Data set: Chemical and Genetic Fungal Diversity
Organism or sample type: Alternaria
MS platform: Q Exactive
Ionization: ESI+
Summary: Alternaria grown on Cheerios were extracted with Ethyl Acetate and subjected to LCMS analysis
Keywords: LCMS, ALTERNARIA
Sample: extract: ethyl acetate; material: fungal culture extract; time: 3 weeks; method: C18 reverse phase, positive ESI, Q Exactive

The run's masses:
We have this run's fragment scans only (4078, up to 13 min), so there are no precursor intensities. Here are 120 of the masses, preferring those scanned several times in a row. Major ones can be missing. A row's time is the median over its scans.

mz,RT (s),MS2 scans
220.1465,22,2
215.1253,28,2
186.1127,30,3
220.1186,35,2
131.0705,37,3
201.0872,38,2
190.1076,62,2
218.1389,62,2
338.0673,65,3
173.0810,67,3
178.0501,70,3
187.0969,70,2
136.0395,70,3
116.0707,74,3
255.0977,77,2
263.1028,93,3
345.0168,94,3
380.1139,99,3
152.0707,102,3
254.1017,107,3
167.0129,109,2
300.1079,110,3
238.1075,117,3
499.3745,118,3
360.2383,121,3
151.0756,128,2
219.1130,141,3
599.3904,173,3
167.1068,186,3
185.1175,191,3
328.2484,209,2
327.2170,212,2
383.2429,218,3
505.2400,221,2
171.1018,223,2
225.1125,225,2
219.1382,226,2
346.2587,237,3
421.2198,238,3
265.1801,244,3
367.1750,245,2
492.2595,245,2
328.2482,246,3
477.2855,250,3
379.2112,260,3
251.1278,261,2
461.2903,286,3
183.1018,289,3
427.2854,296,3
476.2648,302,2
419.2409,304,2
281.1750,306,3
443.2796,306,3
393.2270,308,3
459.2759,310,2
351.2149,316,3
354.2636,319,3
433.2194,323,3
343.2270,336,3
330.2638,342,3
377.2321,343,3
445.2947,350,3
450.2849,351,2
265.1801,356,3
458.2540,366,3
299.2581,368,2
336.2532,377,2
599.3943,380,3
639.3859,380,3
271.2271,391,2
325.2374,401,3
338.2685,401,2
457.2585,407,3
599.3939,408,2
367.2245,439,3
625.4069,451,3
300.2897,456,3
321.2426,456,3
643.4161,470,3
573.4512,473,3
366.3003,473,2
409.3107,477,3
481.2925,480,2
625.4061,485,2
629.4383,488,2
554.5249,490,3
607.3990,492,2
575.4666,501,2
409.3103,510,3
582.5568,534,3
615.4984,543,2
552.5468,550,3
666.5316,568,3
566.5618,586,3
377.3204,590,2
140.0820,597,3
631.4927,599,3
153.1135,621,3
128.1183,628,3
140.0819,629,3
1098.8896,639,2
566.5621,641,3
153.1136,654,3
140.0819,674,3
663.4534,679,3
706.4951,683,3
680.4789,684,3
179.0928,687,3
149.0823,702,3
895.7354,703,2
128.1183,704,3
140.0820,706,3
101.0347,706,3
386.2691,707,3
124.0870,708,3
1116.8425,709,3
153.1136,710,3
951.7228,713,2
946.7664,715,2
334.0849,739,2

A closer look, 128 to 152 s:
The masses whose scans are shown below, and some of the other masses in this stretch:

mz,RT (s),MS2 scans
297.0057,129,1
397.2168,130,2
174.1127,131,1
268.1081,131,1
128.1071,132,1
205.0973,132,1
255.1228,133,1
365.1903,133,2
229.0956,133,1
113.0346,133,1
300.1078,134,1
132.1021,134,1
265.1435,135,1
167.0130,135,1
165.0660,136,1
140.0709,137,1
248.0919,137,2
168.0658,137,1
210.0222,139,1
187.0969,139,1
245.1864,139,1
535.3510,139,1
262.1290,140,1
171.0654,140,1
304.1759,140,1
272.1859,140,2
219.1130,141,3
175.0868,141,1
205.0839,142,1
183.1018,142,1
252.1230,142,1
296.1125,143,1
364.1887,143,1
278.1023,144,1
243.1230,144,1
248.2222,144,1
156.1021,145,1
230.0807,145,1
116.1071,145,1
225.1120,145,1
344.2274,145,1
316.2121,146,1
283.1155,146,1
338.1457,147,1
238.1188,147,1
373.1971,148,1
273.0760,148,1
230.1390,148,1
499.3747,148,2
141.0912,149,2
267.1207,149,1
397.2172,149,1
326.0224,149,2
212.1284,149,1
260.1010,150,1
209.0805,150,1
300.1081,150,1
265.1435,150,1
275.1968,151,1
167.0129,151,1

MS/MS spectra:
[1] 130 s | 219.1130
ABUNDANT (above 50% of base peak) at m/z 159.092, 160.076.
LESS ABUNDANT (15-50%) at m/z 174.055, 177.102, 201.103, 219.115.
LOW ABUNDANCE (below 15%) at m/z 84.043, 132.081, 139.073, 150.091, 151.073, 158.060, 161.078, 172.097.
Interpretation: C12H15N2O2+; most likely C12H14N2O2 as [M+H]+. No structure assigned. Likely class: Indoles and derivatives.
Annotated peaks:
- m/z 219.115 C12H15N2O2+ (precursor)
- m/z 201.103 C12H13N2O+ (H2O lost)
- m/z 177.102 C10H13N2O+ (C2H2O lost)
- m/z 174.055 C10H8NO2+ (C2H7N lost)
- m/z 160.076 C10H10NO+ (C2H5NO lost)
- m/z 159.092 C10H11N2+ (C2H4O2 lost)
- m/z 158.060 C10H8NO+ (C2H7NO lost)
- m/z 150.091 C9H12NO+ (C3H3NO lost)
- m/z 132.081 C9H10N+ (C3H5NO2 lost)
- m/z 84.043 C4H6NO+

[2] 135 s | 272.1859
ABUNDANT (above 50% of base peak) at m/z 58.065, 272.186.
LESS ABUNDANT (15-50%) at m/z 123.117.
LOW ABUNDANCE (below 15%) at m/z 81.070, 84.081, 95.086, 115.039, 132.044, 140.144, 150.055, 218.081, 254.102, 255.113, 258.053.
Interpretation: C14H26NO4+; most likely C14H25NO4 as [M+H]+. No structure assigned. Likely class: Fatty Acyls.
Annotated peaks:
- m/z 272.186 C14H26NO4+ (precursor)
- m/z 140.144 C9H18N+
- m/z 123.117 C9H15+
- m/z 115.039 C5H7O3+
- m/z 84.081 C5H10N+
- m/z 81.070 C6H9+
- m/z 58.065 C3H8N+
Possible structures for C14H25NO4 [M+H]+ (probability):
- COC(=O)CCC(=O)OC1CC(C)(C)NC(C)(C)C1 25%
- CC1(C)CC(OC(=O)CCCC(=O)O)CC(C)(C)N1 23%
- CC(CC(=O)OC1CC(C)(C)NC(C)(C)C1)C(=O)O 4%
- none of these 48%

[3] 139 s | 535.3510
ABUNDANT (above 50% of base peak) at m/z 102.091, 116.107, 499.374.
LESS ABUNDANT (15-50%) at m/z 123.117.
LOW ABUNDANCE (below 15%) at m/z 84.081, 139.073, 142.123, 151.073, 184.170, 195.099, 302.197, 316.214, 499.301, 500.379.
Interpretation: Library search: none. No formula scored well. Losses from the precursor: HCl to 499.374. Small ions: 123.117 C9H15+, 116.107 C6H14NO+, 102.091 C5H12NO+.

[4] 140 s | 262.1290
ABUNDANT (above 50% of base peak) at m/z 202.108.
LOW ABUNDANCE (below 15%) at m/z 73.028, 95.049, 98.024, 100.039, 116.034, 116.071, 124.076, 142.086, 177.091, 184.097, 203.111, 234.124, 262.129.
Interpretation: C11H20NO6+; most likely C11H19NO6 as [M+H]+. No structure assigned. Likely class: Carboxylic acids and derivatives.
Annotated peaks:
- m/z 262.129 C11H20NO6+ (precursor)
- m/z 202.108 C9H16NO4+ (C2H4O2 lost)
- m/z 184.097 C9H14NO3+ (C2H6O3 lost)
- m/z 142.086 C7H12NO2+
- m/z 124.076 C7H10NO+
- m/z 116.034 C4H6NO3+
Possible structures for C11H19NO6 [M+H]+ (probability):
- CC(=O)OCC(C)(C)C(O)C(=O)NCCC(=O)O (in silico) 12%
- CC(=O)OC(=O)CCNC(=O)C(O)C(C)(C)CO 5%
- none of these 83%

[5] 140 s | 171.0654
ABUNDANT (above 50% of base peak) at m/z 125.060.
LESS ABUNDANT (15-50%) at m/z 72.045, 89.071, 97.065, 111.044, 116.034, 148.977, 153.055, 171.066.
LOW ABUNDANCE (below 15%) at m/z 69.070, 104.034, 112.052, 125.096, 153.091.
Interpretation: C8H11O4+; most likely C8H10O4 as [M+H]+. No structure assigned.
Annotated peaks:
- m/z 171.066 C8H11O4+ (precursor)
- m/z 153.055 C8H9O3+ (H2O lost)
- m/z 125.060 C7H9O2+ (CH2O2 lost)
- m/z 111.044 C6H7O2+ (C2H4O2 lost)
- m/z 97.065 C6H9O+ (C2H2O3 lost)
- m/z 69.070 C5H9+
Possible structures for C8H10O4 [M+H]+ (probability):
- Penicillic acid, C=C(C)C(=O)C(=CC(=O)O)OC 15%
- 5-hydroxy-4-methoxy-5-prop-1-en-2-ylfuran-2-one, C=C(C)C1(O)OC(=O)C=C1OC 6%
- none of these 79%

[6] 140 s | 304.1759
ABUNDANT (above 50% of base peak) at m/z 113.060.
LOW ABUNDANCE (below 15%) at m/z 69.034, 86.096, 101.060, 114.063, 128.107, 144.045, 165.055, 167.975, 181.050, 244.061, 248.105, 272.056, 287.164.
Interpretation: C14H26NO6+; most likely C14H22O6 as [M+NH4]+. No structure assigned.
Annotated peaks:
- m/z 113.060 C6H9O2+
Possible structures for C14H22O6 [M+NH4]+ (probability):
- C=C(C)C(=O)OCCOCCOCCOC(=O)C(=C)C 60%
- none of these 40%

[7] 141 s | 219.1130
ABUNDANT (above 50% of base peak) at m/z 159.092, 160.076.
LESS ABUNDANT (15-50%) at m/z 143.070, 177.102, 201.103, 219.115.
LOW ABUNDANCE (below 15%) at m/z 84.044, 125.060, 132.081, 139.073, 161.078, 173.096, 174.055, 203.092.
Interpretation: C12H15N2O2+; most likely C12H14N2O2 as [M+H]+. No structure assigned.
Annotated peaks:
- m/z 219.115 C12H15N2O2+ (precursor)
- m/z 201.103 C12H13N2O+ (H2O lost)
- m/z 177.102 C10H13N2O+ (C2H2O lost)
- m/z 174.055 C10H8NO2+ (C2H7N lost)
- m/z 160.076 C10H10NO+ (C2H5NO lost)
- m/z 159.092 C10H11N2+ (C2H4O2 lost)
- m/z 132.081 C9H10N+ (C3H5NO2 lost)
- m/z 125.060 C7H9O2+ (C5H6N2 lost)
- m/z 84.044 C4H6NO+
Possible structures for C12H14N2O2 [M+H]+ (probability):
- N-Acetylserotonin, CC(=O)NCCc1c[nH]c2ccc(O)cc12 8%
- N-[2-(2-oxo-1,3-dihydroindol-3-yl)ethyl]acetamide, CC(=O)NCCC1C(=O)Nc2ccccc21 8%
- 1-acetyl-1,2,3,3a,8,8ahexahydropyrrolo[2,3-b]indol-3a-ol, CC(=O)N1CCC2(O)c3ccccc3NC12 4%
- none of these 80%

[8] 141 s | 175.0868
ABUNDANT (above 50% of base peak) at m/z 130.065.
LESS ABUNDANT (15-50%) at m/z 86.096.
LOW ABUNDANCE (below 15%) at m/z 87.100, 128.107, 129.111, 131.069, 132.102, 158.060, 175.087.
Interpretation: Tentatively indole-3-acetamide, NC(=O)Cc1c[nH]c2ccccc12 (C10H10N2O, [M+H]+). Likely class: Indoles and derivatives.
Annotated peaks:
- m/z 175.087 C10H11N2O+ (precursor)
- m/z 158.060 C10H8NO+ (NH3 lost)
- m/z 130.065 C9H8N+ (CH3NO lost)
Possible structures for C10H10N2O [M+H]+ (probability):
- indole-3-acetamide, NC(=O)Cc1c[nH]c2ccccc12 65%
- N-(1H-indol-3-ylmethyl)formamide, O=CNCc1c[nH]c2ccccc12 6%
- none of these 29%

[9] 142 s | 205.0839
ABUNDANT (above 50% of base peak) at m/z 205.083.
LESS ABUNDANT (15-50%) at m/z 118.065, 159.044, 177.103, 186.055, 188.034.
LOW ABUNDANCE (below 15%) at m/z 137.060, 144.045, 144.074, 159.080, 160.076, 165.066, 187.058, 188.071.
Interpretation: Best ion formula, uncertain: C10H14NaO3+. This scan alone may not settle the call.

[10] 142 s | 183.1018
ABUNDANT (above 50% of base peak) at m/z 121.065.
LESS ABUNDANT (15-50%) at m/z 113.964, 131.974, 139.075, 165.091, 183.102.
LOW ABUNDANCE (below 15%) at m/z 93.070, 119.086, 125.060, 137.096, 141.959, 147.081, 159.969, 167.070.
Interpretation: Composition C10H15O3+; not identified further.
Annotated peaks:
- m/z 183.102 C10H15O3+ (precursor)
- m/z 167.070 C9H11O3+ (CH4 lost)
- m/z 165.091 C10H13O2+ (H2O lost)
- m/z 147.081 C10H11O+ (2 H2O lost)
- m/z 139.075 C8H11O2+ (C2H4O lost)
- m/z 137.096 C9H13O+ (CH2O2 lost)
- m/z 125.060 C7H9O2+ (C3H6O lost)
- m/z 121.065 C8H9O+ (C2H6O2 lost)
- m/z 119.086 C9H11+ (CH2O2 + H2O lost)
- m/z 93.070 C7H9+ (C3H6O3 lost)

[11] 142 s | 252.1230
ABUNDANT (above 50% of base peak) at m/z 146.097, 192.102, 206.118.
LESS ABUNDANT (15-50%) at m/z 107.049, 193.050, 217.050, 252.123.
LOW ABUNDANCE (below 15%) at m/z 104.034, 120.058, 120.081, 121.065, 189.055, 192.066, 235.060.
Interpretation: C13H18NO4+; most likely C13H17NO4 as [M+H]+. No structure assigned. Likely class: Carboxylic acids and derivatives.
Annotated peaks:
- m/z 252.123 C13H18NO4+ (precursor)
- m/z 206.118 C12H16NO2+ (CH2O2 lost)
- m/z 193.050 C10H9O4+ (C3H9N lost)
- m/z 192.102 C11H14NO2+ (C2H4O2 lost)
- m/z 192.066 C10H10NO3+ (C3H8O lost)
- m/z 189.055 C11H9O3+
- m/z 146.097 C10H12N+
- m/z 121.065 C8H9O+
- m/z 120.081 C8H10N+
- m/z 107.049 C7H7O+
- m/z 104.034 C3H6NO3+

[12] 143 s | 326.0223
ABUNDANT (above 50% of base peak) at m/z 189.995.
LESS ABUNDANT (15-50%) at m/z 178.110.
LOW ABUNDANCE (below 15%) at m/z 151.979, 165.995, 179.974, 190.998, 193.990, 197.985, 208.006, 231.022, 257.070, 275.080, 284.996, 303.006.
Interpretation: Probably not a sample metabolite as such: iron adduct ion, FeC14H15O4Na+.

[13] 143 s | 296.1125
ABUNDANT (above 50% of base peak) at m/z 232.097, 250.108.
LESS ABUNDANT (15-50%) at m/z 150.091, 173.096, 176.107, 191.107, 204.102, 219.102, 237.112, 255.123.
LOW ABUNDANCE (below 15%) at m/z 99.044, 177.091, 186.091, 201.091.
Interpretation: C14H18NO6+; most likely C14H17NO6 as [M+H]+. No structure assigned.
Annotated peaks:
- m/z 250.108 C13H16NO4+ (CH2O2 lost)
- m/z 237.112 C13H17O4+ (CHNO2 lost)
- m/z 232.097 C13H14NO3+ (CH2O2 + H2O lost)
- m/z 219.102 C13H15O3+ (CH3NO3 lost)
- m/z 204.102 C12H14NO2+ (C2H4O4 lost)
- m/z 201.091 C13H13O2+ (CH5NO4 lost)
- m/z 191.107 C12H15O2+
- m/z 186.091 C12H12NO+
- m/z 177.091 C11H13O2+
- m/z 176.107 C11H14NO+
- m/z 173.096 C12H13O+
- m/z 150.091 C9H12NO+
- m/z 99.044 C5H7O2+

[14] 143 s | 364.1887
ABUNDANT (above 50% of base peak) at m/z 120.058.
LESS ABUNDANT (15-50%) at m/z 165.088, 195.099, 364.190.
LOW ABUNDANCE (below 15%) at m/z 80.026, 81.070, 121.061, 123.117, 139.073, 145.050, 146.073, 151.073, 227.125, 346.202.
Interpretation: C17H31ClNO5+; most likely C17H30ClNO5 as [M+H]+. No structure assigned.
Annotated peaks:
- m/z 364.190 C17H31ClNO5+ (precursor)
- m/z 123.117 C9H15+
- m/z 120.058 C5H11ClN+
Possible structures for C17H30ClNO5 [M+H]+ (probability):
- CC1(C)CC(OC(=O)CCC(=O)OCCO)CC(C)(C)N1CCCl (in silico) 18%
- none of these 82%

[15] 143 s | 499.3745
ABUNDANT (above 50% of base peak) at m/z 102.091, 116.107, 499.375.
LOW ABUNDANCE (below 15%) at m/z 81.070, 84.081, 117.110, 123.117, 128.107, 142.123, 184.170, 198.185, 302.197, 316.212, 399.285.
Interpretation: C27H51N2O6+; most likely C27H50N2O6 as [M+H]+. No structure assigned.
Annotated peaks:
- m/z 499.375 C27H51N2O6+ (precursor)
- m/z 302.197 C15H28NO5+
- m/z 184.170 C11H22NO+
- m/z 142.123 C8H16NO+
- m/z 123.117 C9H15+
- m/z 116.107 C6H14NO+
- m/z 102.091 C5H12NO+
- m/z 84.081 C5H10N+

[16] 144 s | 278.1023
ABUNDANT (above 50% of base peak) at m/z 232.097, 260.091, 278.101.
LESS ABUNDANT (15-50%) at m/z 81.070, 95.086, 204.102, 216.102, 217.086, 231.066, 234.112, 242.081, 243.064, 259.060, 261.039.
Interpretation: Appears at about the same time as scan 13, and together they fit one molecule, C14H17NO6, as [M+H]+ there and [M+H-H2O]+ here. That would make the ion C14H16NO5+.
Annotated peaks:
- m/z 278.101 C14H16NO5+ (precursor)
- m/z 243.064 C14H11O4+ (H2O + NH3 lost)
- m/z 242.081 C14H12NO3+ (2 H2O lost)
- m/z 234.112 C13H16NO3+ (CO2 lost)
- m/z 232.097 C13H14NO3+ (CH2O2 lost)
- m/z 231.066 C13H11O4+ (CH5NO lost)
- m/z 217.086 C13H13O3+ (CH3NO2 lost)
- m/z 216.102 C13H14NO2+ (CH2O3 lost)
- m/z 204.102 C12H14NO2+ (C2H2O3 lost)
- m/z 95.086 C7H11+
- m/z 81.070 C6H9+

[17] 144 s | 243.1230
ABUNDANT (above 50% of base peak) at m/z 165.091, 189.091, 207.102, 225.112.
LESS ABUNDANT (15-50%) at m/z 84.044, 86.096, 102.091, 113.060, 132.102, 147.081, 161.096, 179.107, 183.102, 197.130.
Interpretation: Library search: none. No formula scored well. Losses from the precursor: H2O to 225.112, 2 H2O to 207.102, 3 H2O to 189.091, C2H4O2 to 183.102. Small ions: 132.102 C6H14NO2+, 113.060 C6H9O2+, 102.091 C5H12NO+, 86.096 C5H12N+, 84.044 C4H6NO+. Often a marker: 86.096 (leucine or isoleucine immonium), 84.044 (glutamate or glutamine fragment); isomers are possible.

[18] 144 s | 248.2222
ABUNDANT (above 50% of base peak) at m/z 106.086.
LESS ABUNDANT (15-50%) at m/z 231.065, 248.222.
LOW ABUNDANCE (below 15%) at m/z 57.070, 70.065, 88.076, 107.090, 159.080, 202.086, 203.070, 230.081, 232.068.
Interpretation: C13H30NO3+; most likely C13H29NO3 as [M+H]+. No structure assigned. Likely class: Organonitrogen compounds.
Annotated peaks:
- m/z 248.222 C13H30NO3+ (precursor)
- m/z 106.086 C4H12NO2+
- m/z 88.076 C4H10NO+
- m/z 57.070 C4H9+

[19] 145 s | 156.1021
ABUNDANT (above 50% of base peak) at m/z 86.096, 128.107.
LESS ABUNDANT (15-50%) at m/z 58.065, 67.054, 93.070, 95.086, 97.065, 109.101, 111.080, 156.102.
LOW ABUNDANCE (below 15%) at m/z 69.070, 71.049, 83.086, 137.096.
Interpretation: Composition C8H14NO2+; not identified further.
Annotated peaks:
- m/z 156.102 C8H14NO2+ (precursor)
- m/z 111.080 C7H11O+ (CH3NO lost)
- m/z 97.065 C6H9O+ (C2H5NO lost)
- m/z 95.086 C7H11+ (CH3NO2 lost)
- m/z 93.070 C7H9+ (CH5NO2 lost)
- m/z 83.086 C6H11+ (C2H3NO2 lost)
- m/z 71.049 C4H7O+ (C4H7NO lost)
- m/z 69.070 C5H9+ (C3H5NO2 lost)
- m/z 67.054 C5H7+ (C3H7NO2 lost)

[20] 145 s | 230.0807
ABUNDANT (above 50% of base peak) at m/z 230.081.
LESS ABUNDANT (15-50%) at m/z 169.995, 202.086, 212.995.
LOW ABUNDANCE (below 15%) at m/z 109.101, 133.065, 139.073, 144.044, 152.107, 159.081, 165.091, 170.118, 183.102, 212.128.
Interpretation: Best ion formula, uncertain: C13H12NO3+. This scan alone may not settle the call.

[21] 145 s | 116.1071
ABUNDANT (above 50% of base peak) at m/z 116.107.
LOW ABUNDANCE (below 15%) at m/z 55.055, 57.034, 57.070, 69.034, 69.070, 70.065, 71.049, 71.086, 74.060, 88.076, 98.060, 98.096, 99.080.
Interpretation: Composition C6H14NO+; not identified further. Likely class: Fatty Acyls.
Annotated peaks:
- m/z 116.107 C6H14NO+ (precursor)
- m/z 99.080 C6H11O+ (NH3 lost)
- m/z 98.096 C6H12N+ (H2O lost)
- m/z 88.076 C4H10NO+ (C2H4 lost)
- m/z 74.060 C3H8NO+ (C3H6 lost)
- m/z 71.086 C5H11+ (CH3NO lost)
- m/z 71.049 C4H7O+ (C2H7N lost)
- m/z 70.065 C4H8N+ (C2H6O lost)
- m/z 69.070 C5H9+ (CH5NO lost)
- m/z 57.070 C4H9+ (C2H5NO lost)
- m/z 57.034 C3H5O+ (C3H9N lost)
- m/z 55.055 C4H7+ (C2H7NO lost)

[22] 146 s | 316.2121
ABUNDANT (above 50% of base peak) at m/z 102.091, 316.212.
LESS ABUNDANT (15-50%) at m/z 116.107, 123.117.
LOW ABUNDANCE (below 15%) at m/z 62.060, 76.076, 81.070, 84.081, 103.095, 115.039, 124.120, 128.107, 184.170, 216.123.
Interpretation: [M+H]+ of C16H29NO5; a weak lead is COC(=O)CCC(=O)OCCN1C(C)(C)CC(O)CC1(C)C or something close to it. Likely class: Fatty Acyls.
Annotated peaks:
- m/z 316.212 C16H30NO5+ (precursor)
- m/z 216.123 C10H18NO4+
- m/z 128.107 C7H14NO+
- m/z 123.117 C9H15+
- m/z 116.107 C6H14NO+
- m/z 115.039 C5H7O3+
- m/z 102.091 C5H12NO+
- m/z 84.081 C5H10N+
- m/z 81.070 C6H9+
- m/z 62.060 C2H8NO+
Possible structures for C16H29NO5 [M+H]+ (probability):
- COC(=O)CCC(=O)OCCN1C(C)(C)CC(O)CC1(C)C 21%
- C=C(CC(=O)OC)OOCCN1C(C)(C)CC(O)CC1(C)C 6%
- COC(=O)CCC(=O)OCCN1C(C)(C)CCC(O)C1(C)C 5%
- COC(=O)CCC(=O)OC1CC(C)(C)N(CCO)C(C)(C)C1 (in silico) 3%
- none of these 65%

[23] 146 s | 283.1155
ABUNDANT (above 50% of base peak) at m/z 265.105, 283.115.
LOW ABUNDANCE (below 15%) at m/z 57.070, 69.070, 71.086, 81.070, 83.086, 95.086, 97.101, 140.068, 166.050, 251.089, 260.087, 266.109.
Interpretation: Best ion formula, uncertain: C12H20NaO6+.
Annotated peaks:
- m/z 283.115 C12H20NaO6+ (precursor)
- m/z 265.105 C12H18NaO5+ (H2O lost)

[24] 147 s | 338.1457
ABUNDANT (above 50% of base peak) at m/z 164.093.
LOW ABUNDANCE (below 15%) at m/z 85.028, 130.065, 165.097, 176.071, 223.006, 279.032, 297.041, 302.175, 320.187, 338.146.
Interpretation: C14H20N5O5+; most likely C14H19N5O5 as [M+H]+. No structure assigned. Likely class: Purine nucleosides.
Annotated peaks:
- m/z 338.146 C14H20N5O5+ (precursor)
- m/z 176.071 C10H10NO2+
- m/z 164.093 C7H10N5+
- m/z 130.065 C9H8N+
Possible structures for C14H19N5O5 [M+H]+ (probability):
- CC(=O)N(C)Cc1ncnc2c1ncn2C1OC(CO)C(O)C1O 9%
- CC(=O)OCC1OC(n2cnc3c(N(C)C)ncnc32)C(O)C1O (in silico) 5%
- none of these 86%

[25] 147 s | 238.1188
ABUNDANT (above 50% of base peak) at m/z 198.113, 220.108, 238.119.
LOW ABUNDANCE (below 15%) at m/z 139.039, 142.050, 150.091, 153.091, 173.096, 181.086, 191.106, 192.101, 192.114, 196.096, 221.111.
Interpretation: Best ion formula, uncertain: C11H16N3O3+. This scan alone may not settle the call.
Annotated peaks:
- m/z 238.119 C11H16N3O3+ (precursor)
- m/z 220.108 C11H14N3O2+ (H2O lost)
- m/z 198.113 C10H16NO3+ (CN2 lost)
- m/z 196.096 C10H14NO3+ (CH2N2 lost)
- m/z 192.114 C10H14N3O+ (CH2O2 lost)
- m/z 181.086 C10H13O3+ (CH3N3 lost)
- m/z 153.091 C9H13O2+ (C2H3N3O lost)
- m/z 150.091 C9H12NO+ (C2H4N2O2 lost)

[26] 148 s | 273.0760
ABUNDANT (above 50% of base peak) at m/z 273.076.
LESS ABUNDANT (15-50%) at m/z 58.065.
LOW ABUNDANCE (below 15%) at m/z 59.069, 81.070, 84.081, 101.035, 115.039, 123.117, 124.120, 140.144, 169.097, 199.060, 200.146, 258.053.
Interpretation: Best ion formula, uncertain: C15H13O5+.

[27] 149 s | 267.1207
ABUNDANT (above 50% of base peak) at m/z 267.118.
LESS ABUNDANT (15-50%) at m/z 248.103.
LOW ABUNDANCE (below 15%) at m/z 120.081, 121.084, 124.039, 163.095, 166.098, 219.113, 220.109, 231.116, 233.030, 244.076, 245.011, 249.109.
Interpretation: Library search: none. No formula scored well. Small ions: 166.098 C8H12N3O+, 120.081 C8H10N+. Often a marker: 120.081 (phenylalanine immonium); isomers are possible.

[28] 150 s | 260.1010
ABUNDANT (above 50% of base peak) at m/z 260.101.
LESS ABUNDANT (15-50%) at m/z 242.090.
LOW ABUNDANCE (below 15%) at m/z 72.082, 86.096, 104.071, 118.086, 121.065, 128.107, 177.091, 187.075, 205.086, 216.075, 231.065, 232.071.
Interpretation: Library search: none. Candidate ion formulas, none certain: C11H15N3NaO3+, score 0.13; C6H19N3O6P+, score 0.10. Losses from the precursor: H2O to 242.090. Small ions: 128.107 C7H14NO+, 121.065 C8H9O+, 118.086 C5H12NO2+, 104.071 C4H10NO2+, 86.096 C5H12N+.

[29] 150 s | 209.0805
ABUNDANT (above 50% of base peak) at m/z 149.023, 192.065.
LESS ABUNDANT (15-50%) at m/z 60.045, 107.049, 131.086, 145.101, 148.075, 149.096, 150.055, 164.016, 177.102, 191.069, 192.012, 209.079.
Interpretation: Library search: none. No formula scored well. Losses from the precursor: H2O to 191.069. Small ions: 149.096 C10H13O+, 131.086 C10H11+, 107.049 C7H7O+, 60.045 C2H6NO+.

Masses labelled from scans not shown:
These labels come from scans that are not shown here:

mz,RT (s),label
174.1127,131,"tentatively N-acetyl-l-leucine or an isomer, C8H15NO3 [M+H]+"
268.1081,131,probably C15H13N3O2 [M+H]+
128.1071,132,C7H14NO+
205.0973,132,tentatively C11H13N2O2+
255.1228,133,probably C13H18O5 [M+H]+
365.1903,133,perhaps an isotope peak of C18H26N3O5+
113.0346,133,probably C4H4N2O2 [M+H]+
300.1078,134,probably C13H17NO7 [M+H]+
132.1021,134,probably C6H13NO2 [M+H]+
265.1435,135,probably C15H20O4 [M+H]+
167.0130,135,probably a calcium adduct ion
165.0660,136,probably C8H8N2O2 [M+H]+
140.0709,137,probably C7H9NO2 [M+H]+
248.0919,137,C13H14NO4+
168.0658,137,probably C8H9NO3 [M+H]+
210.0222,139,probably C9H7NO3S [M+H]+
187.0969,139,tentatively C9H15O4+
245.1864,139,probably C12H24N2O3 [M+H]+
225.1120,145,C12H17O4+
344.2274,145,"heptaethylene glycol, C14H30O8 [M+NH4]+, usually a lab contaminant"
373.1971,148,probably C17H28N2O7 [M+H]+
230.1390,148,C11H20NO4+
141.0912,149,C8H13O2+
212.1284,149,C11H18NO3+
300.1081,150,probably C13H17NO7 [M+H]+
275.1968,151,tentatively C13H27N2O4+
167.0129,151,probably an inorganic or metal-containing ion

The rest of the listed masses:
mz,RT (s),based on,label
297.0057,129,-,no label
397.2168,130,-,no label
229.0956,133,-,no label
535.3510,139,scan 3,no label
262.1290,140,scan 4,probably C11H19NO6 [M+H]+
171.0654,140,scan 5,probably C8H10O4 [M+H]+
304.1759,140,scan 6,probably C14H22O6 [M+NH4]+
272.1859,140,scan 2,probably C14H25NO4 [M+H]+
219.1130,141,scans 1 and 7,probably C12H14N2O2 [M+H]+
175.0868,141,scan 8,"tentatively indole-3-acetamide, C10H10N2O [M+H]+"
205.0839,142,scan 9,tentatively C10H14NaO3+
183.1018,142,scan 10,C10H15O3+
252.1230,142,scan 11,probably C13H17NO4 [M+H]+
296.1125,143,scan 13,probably C14H17NO6 [M+H]+
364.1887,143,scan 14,probably C17H30ClNO5 [M+H]+
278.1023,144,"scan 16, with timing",probably [M+H-H2O]+ of the molecule that gives 296.1125 (C14H17NO6)
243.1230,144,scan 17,no label
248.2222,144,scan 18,probably C13H29NO3 [M+H]+
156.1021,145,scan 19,C8H14NO2+
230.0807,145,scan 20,tentatively C13H12NO3+
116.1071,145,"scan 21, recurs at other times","C6H14NO+ (perhaps background, or a peak's tail)"
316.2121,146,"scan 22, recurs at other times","tentatively COC(=O)CCC(=O)OCCN1C(C)(C)CC(O)CC1(C)C or an isomer, C16H29NO5 [M+H]+, usually a lab contaminant (perhaps background, or a peak's tail)"
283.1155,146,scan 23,tentatively C12H20NaO6+
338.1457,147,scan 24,probably C14H19N5O5 [M+H]+
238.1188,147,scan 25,tentatively C11H16N3O3+
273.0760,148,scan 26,tentatively C15H13O5+
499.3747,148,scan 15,probably C27H50N2O6 [M+H]+
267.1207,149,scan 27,no label
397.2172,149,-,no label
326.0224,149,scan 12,probably an iron adduct ion
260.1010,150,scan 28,no label
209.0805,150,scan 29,no label
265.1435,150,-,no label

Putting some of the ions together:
- At 143 s, 2 masses probably come from one molecule, C14H17NO6: 296.1125 [M+H]+ and 278.1023 [M+H-H2O]+.